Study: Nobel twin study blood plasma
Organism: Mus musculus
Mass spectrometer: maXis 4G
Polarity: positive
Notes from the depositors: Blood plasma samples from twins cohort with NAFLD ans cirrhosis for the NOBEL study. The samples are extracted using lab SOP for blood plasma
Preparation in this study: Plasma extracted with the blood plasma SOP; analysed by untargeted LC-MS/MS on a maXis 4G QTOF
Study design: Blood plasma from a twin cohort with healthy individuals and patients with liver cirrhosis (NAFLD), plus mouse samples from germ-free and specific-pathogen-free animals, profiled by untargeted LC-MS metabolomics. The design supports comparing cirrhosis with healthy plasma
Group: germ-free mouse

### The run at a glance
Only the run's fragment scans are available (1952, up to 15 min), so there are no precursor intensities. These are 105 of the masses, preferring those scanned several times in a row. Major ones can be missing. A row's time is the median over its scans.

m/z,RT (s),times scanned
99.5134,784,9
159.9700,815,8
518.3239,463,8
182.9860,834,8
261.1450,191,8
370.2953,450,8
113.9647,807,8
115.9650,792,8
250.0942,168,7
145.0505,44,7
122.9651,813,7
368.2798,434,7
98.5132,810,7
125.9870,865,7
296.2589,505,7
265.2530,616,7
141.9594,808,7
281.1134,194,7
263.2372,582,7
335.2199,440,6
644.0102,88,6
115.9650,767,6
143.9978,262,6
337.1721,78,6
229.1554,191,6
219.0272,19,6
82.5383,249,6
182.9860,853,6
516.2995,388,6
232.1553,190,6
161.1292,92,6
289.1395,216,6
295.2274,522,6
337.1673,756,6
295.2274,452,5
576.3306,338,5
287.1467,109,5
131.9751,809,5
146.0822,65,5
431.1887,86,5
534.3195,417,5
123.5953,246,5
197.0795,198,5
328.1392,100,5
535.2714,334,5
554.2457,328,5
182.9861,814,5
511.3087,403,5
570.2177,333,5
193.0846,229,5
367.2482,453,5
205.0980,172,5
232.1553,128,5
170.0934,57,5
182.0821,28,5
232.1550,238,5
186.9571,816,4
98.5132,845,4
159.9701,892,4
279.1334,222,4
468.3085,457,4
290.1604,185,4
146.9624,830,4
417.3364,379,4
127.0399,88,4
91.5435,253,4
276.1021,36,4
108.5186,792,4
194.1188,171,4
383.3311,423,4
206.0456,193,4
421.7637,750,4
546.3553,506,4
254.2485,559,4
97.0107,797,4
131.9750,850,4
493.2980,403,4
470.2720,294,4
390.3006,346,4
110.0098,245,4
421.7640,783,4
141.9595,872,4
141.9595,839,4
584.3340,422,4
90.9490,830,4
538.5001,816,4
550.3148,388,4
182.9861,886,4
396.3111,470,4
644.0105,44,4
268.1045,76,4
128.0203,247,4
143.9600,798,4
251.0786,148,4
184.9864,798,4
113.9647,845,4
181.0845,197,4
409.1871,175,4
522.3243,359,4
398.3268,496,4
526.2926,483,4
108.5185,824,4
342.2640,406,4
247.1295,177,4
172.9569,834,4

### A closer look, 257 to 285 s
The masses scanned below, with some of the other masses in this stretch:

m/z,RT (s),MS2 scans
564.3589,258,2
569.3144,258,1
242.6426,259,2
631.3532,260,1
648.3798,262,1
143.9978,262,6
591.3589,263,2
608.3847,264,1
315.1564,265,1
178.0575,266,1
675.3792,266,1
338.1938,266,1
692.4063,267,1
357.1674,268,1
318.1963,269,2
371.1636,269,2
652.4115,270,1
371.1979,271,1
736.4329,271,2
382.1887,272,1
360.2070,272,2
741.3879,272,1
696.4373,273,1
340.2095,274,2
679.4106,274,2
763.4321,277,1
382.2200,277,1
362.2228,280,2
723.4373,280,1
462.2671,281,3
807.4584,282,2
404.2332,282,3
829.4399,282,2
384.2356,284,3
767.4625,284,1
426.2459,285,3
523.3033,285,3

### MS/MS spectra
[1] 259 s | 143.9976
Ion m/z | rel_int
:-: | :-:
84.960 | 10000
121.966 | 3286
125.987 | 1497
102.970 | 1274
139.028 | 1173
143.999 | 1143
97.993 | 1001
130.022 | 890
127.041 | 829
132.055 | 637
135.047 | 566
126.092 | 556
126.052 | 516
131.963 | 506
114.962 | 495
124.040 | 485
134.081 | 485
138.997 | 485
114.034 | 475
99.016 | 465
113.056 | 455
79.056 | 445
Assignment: Neutral losses: H2O to 125.987, CH2O2 to 97.993.

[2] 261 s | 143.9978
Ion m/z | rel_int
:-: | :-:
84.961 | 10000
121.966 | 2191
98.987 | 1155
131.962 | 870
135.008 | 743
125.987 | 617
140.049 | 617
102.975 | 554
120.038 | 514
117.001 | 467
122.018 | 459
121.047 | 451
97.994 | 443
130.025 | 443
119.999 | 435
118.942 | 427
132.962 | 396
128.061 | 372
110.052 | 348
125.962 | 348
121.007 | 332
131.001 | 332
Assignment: Likely inorganic or metal-containing ion. Confidence 0.80.

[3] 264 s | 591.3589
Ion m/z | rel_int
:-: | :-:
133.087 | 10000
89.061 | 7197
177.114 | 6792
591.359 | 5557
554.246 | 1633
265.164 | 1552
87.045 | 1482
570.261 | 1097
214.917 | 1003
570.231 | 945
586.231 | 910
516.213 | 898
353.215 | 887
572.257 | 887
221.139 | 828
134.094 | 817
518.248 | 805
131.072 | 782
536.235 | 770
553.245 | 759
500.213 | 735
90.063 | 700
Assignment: Likely HO-PEG13-OH, OCCOCCOCCOCCOCCOCCOCCOCCOCCOCCOCCOCCOCCO (C26H54O14, [M+H]+). Confidence 0.85. Class: Organooxygen compounds.
Assigned peaks:
  m/z 87.045 C4H7O2+
  m/z 89.061 C4H9O2+ (piece *CCOCCO)
  m/z 133.087 C6H13O3+ (piece *CCOCCOCCO)
  m/z 177.114 C8H17O4+ (piece *CCOCCOCCOCCO)
  m/z 221.139 C10H21O5+ (piece *CCOCCOCCOCCOCCO)
  m/z 591.359 C26H55O14+ (precursor)
Chance of each structure for C26H54O14 [M+H]+:
  HO-PEG13-OH, OCCOCCOCCOCCOCCOCCOCCOCCOCCOCCOCCOCCOCCO (0.85)
  none of these (0.15)

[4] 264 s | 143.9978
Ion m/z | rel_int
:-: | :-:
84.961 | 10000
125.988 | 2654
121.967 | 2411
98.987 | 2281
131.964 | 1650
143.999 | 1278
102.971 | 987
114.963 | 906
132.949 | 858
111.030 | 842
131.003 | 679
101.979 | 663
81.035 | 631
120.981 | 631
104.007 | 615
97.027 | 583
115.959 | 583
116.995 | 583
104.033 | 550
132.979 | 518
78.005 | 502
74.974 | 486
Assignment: Likely inorganic or metal-containing ion. Confidence 0.65.

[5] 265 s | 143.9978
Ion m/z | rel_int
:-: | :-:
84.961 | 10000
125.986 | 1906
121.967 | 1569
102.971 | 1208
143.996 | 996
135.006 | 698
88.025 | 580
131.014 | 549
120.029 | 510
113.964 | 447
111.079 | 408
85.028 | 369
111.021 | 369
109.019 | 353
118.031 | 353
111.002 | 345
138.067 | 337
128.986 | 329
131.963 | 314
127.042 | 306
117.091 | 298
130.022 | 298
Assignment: Likely inorganic or metal-containing ion. Confidence 0.80.

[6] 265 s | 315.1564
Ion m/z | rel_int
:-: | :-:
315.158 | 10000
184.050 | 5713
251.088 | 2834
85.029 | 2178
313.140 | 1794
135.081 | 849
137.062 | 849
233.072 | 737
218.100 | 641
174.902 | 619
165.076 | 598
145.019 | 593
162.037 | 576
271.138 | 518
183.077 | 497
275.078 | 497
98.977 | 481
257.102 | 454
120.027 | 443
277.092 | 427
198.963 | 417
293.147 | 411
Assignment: Ion formula probably C17H24NaO4+.

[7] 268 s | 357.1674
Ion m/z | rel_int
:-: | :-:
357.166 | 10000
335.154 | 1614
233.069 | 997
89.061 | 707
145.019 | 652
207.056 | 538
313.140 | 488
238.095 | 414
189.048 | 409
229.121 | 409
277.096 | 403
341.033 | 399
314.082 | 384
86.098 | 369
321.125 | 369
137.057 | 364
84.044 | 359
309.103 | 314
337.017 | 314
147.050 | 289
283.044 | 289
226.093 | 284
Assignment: By mass alone: 84.044 C4H6NO+. Possible markers: 84.044 (glutamate or glutamine fragment).

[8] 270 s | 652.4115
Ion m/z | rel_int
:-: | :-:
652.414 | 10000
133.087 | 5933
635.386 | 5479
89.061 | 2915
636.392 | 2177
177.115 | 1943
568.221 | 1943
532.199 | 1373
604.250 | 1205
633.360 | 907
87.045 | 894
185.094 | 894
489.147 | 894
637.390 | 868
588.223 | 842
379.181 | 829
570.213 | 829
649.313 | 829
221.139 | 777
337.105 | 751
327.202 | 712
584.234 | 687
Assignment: Likely HO-PEG14-OH, OCCOCCOCCOCCOCCOCCOCCOCCOCCOCCOCCOCCOCCOCCO (C28H58O15, [M+NH4]+).

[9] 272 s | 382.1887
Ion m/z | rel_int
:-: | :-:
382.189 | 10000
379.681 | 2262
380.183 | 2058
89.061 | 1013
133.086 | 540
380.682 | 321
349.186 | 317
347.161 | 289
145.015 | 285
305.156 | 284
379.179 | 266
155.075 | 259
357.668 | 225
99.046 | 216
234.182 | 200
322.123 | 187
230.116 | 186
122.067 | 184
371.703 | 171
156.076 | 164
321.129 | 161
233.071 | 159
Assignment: By mass alone: 89.061 C4H9O2+. Possible markers: 89.061 (polyethylene glycol unit).

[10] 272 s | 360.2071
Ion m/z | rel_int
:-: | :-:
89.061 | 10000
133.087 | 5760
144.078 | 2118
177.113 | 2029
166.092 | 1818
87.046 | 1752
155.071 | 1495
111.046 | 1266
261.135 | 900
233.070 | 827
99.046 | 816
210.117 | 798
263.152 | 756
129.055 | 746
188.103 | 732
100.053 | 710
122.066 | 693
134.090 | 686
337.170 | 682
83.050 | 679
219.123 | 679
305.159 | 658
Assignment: By mass alone: 133.087 C6H13O3+, 89.061 C4H9O2+, 83.050 C5H7O+. Possible markers: 133.087 (polyethylene glycol unit), 89.061 (polyethylene glycol unit).

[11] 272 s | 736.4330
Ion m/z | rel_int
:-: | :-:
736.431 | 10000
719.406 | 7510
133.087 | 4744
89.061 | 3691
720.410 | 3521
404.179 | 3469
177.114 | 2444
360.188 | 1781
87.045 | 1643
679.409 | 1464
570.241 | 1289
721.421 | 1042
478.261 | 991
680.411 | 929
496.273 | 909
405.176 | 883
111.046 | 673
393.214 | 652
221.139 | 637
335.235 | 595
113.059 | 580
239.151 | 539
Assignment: By mass alone: 111.046 C6H7O2+, 89.061 C4H9O2+, 87.045 C4H7O2+. Possible markers: 89.061 (polyethylene glycol unit).

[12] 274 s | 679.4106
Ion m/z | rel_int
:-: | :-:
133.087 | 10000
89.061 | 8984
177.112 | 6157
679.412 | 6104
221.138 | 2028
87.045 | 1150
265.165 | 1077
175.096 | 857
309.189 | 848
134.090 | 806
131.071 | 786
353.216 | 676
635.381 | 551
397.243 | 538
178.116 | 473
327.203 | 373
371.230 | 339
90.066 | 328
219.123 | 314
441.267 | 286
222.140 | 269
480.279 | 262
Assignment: [M+H]+ of C30H62O16; best candidate, uncertain: HO-PEG15-OH, OCCOCCOCCOCCOCCOCCOCCOCCOCCOCCOCCOCCOCCOCCOCCO. Confidence 0.69. Class: Organooxygen compounds.
Assigned peaks:
  m/z 87.045 C4H7O2+
  m/z 89.061 C4H9O2+
  m/z 131.071 C6H11O3+
  m/z 133.087 C6H13O3+
  m/z 177.112 C8H17O4+
  m/z 679.412 C30H63O16+ (precursor)
Chance of each structure for C30H62O16 [M+H]+:
  HO-PEG15-OH, OCCOCCOCCOCCOCCOCCOCCOCCOCCOCCOCCOCCOCCOCCOCCO (0.69)
  none of these (0.31)

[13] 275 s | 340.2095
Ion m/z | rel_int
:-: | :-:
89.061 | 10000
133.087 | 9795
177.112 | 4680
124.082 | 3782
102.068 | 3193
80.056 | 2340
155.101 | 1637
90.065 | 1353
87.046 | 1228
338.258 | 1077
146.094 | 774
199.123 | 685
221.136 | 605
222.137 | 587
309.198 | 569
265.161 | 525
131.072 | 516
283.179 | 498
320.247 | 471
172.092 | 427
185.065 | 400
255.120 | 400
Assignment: By mass alone: 133.087 C6H13O3+, 131.072 C6H11O3+, 89.061 C4H9O2+. Possible markers: 133.087 (polyethylene glycol unit), 89.061 (polyethylene glycol unit).

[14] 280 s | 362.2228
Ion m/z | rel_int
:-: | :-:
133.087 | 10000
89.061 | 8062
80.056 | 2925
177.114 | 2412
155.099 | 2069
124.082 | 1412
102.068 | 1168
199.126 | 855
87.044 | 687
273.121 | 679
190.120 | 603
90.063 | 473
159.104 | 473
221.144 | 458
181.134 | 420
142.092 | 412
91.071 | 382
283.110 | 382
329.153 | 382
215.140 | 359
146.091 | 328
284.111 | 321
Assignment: By mass alone: 133.087 C6H13O3+, 89.061 C4H9O2+. Possible markers: 133.087 (polyethylene glycol unit), 89.061 (polyethylene glycol unit).

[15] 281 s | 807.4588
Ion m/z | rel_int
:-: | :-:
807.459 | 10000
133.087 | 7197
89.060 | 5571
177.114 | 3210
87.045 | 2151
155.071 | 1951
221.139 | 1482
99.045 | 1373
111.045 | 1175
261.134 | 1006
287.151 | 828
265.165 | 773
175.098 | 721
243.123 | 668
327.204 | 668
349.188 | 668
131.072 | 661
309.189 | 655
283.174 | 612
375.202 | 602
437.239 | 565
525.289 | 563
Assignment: By mass alone: 131.072 C6H11O3+, 111.045 C6H7O2+, 99.045 C5H7O2+, 89.060 C4H9O2+, 87.045 C4H7O2+. Possible markers: 89.060 (polyethylene glycol unit).

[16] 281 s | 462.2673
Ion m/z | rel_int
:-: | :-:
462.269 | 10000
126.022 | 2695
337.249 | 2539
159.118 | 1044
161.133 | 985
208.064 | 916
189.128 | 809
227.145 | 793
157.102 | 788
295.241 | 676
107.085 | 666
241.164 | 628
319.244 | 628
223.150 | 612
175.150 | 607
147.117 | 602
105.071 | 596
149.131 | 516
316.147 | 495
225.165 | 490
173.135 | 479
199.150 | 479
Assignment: Ion formula probably C26H40NO4S+. Confidence 0.64.
Assigned peaks:
  m/z 105.071 C8H9+
  m/z 107.085 C8H11+
  m/z 126.022 C2H8NO3S+
  m/z 147.117 C11H15+
  m/z 157.102 C12H13+
  m/z 159.118 C12H15+
  m/z 175.150 C13H19+
  m/z 189.128 C13H17O+
  m/z 199.150 C15H19+
  m/z 223.150 C17H19+
  m/z 225.165 C17H21+
  m/z 227.145 C16H19O+
  m/z 241.164 C14H25OS+
  m/z 319.244 C24H31+
  m/z 462.269 C26H40NO4S+ (precursor)

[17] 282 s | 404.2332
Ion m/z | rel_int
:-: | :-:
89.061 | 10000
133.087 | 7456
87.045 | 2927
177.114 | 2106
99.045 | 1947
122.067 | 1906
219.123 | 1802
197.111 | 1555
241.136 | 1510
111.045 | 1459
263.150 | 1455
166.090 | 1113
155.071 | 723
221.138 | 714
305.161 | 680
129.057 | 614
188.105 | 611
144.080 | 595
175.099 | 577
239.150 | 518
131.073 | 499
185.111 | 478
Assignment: By mass alone: 111.045 C6H7O2+, 99.045 C5H7O2+, 89.061 C4H9O2+, 87.045 C4H7O2+. Possible markers: 89.061 (polyethylene glycol unit).

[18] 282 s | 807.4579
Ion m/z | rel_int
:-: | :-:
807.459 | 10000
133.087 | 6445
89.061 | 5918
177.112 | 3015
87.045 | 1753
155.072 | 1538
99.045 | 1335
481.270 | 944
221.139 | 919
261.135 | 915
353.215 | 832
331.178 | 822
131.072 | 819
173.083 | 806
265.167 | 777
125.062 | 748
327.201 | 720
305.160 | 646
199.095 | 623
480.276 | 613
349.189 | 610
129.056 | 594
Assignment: By mass alone: 133.087 C6H13O3+, 131.072 C6H11O3+, 89.061 C4H9O2+, 87.045 C4H7O2+. Possible markers: 133.087 (polyethylene glycol unit), 89.061 (polyethylene glycol unit).

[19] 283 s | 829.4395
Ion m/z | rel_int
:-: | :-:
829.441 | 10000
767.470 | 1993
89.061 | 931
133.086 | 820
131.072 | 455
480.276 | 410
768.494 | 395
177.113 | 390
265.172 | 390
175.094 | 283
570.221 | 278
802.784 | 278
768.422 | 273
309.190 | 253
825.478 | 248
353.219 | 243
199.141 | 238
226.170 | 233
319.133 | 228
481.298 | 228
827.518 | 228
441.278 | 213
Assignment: By mass alone: 131.072 C6H11O3+, 89.061 C4H9O2+. Possible markers: 89.061 (polyethylene glycol unit).

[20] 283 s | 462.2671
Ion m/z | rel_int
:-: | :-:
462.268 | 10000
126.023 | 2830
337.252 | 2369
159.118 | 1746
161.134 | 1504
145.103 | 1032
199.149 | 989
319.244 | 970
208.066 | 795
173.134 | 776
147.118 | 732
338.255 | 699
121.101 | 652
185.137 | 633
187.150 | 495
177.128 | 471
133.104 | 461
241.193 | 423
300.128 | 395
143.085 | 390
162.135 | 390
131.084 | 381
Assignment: Ion formula C26H40NO4S+; adduct and structure open. This scan alone may not settle the call. Confidence 0.92.
Assigned peaks:
  m/z 126.023 C2H8NO3S+
  m/z 145.103 C11H13+
  m/z 147.118 C11H15+
  m/z 159.118 C12H15+
  m/z 161.134 C12H17+
  m/z 173.134 C13H17+
  m/z 177.128 C12H17O+
  m/z 185.137 C11H21S+
  m/z 187.150 C14H19+
  m/z 199.149 C15H19+
  m/z 300.128 C14H22NO4S+
  m/z 319.244 C24H31+
  m/z 462.268 C26H40NO4S+ (precursor)

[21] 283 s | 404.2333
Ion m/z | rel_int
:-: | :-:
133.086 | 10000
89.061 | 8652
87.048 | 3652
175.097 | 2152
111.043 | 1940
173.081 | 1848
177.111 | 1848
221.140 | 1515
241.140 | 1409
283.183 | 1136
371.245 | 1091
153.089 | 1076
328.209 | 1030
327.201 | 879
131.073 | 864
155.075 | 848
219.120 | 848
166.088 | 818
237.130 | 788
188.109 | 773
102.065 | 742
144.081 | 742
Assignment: By mass alone: 166.088 C9H12NO2+, 144.081 C10H10N+, 89.061 C4H9O2+. Possible markers: 89.061 (polyethylene glycol unit).

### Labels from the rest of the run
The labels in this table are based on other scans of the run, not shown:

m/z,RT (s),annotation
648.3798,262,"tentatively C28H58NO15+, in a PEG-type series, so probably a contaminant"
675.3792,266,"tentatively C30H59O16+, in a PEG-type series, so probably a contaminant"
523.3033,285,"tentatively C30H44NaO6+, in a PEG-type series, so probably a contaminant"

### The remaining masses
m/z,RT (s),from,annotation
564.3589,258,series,"likely an ethoxylated polymer, one of a series with steps of C2H4O"
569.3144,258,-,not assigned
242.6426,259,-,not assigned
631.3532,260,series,"likely an ethoxylated polymer, one of a series with steps of C2H4O"
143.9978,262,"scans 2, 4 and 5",probably an inorganic or metal-containing ion
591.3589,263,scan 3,"likely HO-PEG13-OH, C26H54O14 [M+H]+, usually a lab contaminant"
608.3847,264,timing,"probably [M+NH4]+ of the molecule that gives 591.3589 (likely HO-PEG13-OH), usually a lab contaminant"
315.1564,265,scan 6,tentatively C17H24NaO4+
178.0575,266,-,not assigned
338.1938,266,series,"likely an ethoxylated polymer, one of a series with steps of C2H4O"
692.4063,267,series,"likely an ethoxylated polymer, one of a series with steps of C2H4O"
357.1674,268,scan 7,not assigned
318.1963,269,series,"likely an ethoxylated polymer, one of a series with steps of C2H4O"
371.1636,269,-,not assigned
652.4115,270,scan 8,"likely HO-PEG14-OH, C28H58O15 [M+NH4]+, usually a lab contaminant"
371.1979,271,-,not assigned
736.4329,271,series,"likely an ethoxylated polymer, one of a series with steps of C2H4O"
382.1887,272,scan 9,not assigned
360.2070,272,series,"likely an ethoxylated polymer, one of a series with steps of C2H4O"
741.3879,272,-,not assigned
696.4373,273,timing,"probably [M+NH4]+ of the molecule that gives 679.4106 (tentatively HO-PEG15-OH), usually a lab contaminant"
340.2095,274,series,"likely an ethoxylated polymer, one of a series with steps of C2H4O"
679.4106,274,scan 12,"tentatively HO-PEG15-OH, C30H62O16 [M+H]+, usually a lab contaminant"
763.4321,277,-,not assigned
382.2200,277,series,"likely an ethoxylated polymer, one of a series with steps of C2H4O"
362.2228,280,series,"likely an ethoxylated polymer, one of a series with steps of C2H4O"
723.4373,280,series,"likely an ethoxylated polymer, one of a series with steps of C2H4O"
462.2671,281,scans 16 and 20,tentatively C26H40NO4S+
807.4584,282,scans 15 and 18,not assigned
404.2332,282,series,"likely an ethoxylated polymer, one of a series with steps of C2H4O"
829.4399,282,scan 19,not assigned
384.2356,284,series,"likely an ethoxylated polymer, one of a series with steps of C2H4O"
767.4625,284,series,"likely an ethoxylated polymer, one of a series with steps of C2H4O"
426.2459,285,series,"likely an ethoxylated polymer, one of a series with steps of C2H4O"

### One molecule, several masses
- At 263 s, 2 masses probably come from one molecule, likely HO-PEG13-OH (C26H54O14), usually a lab contaminant: 591.3589 [M+H]+ and 608.3847 [M+NH4]+.
- At 274 s, 2 masses probably come from one molecule, tentatively HO-PEG15-OH (C30H62O16), usually a lab contaminant: 679.4106 [M+H]+ and 696.4373 [M+NH4]+.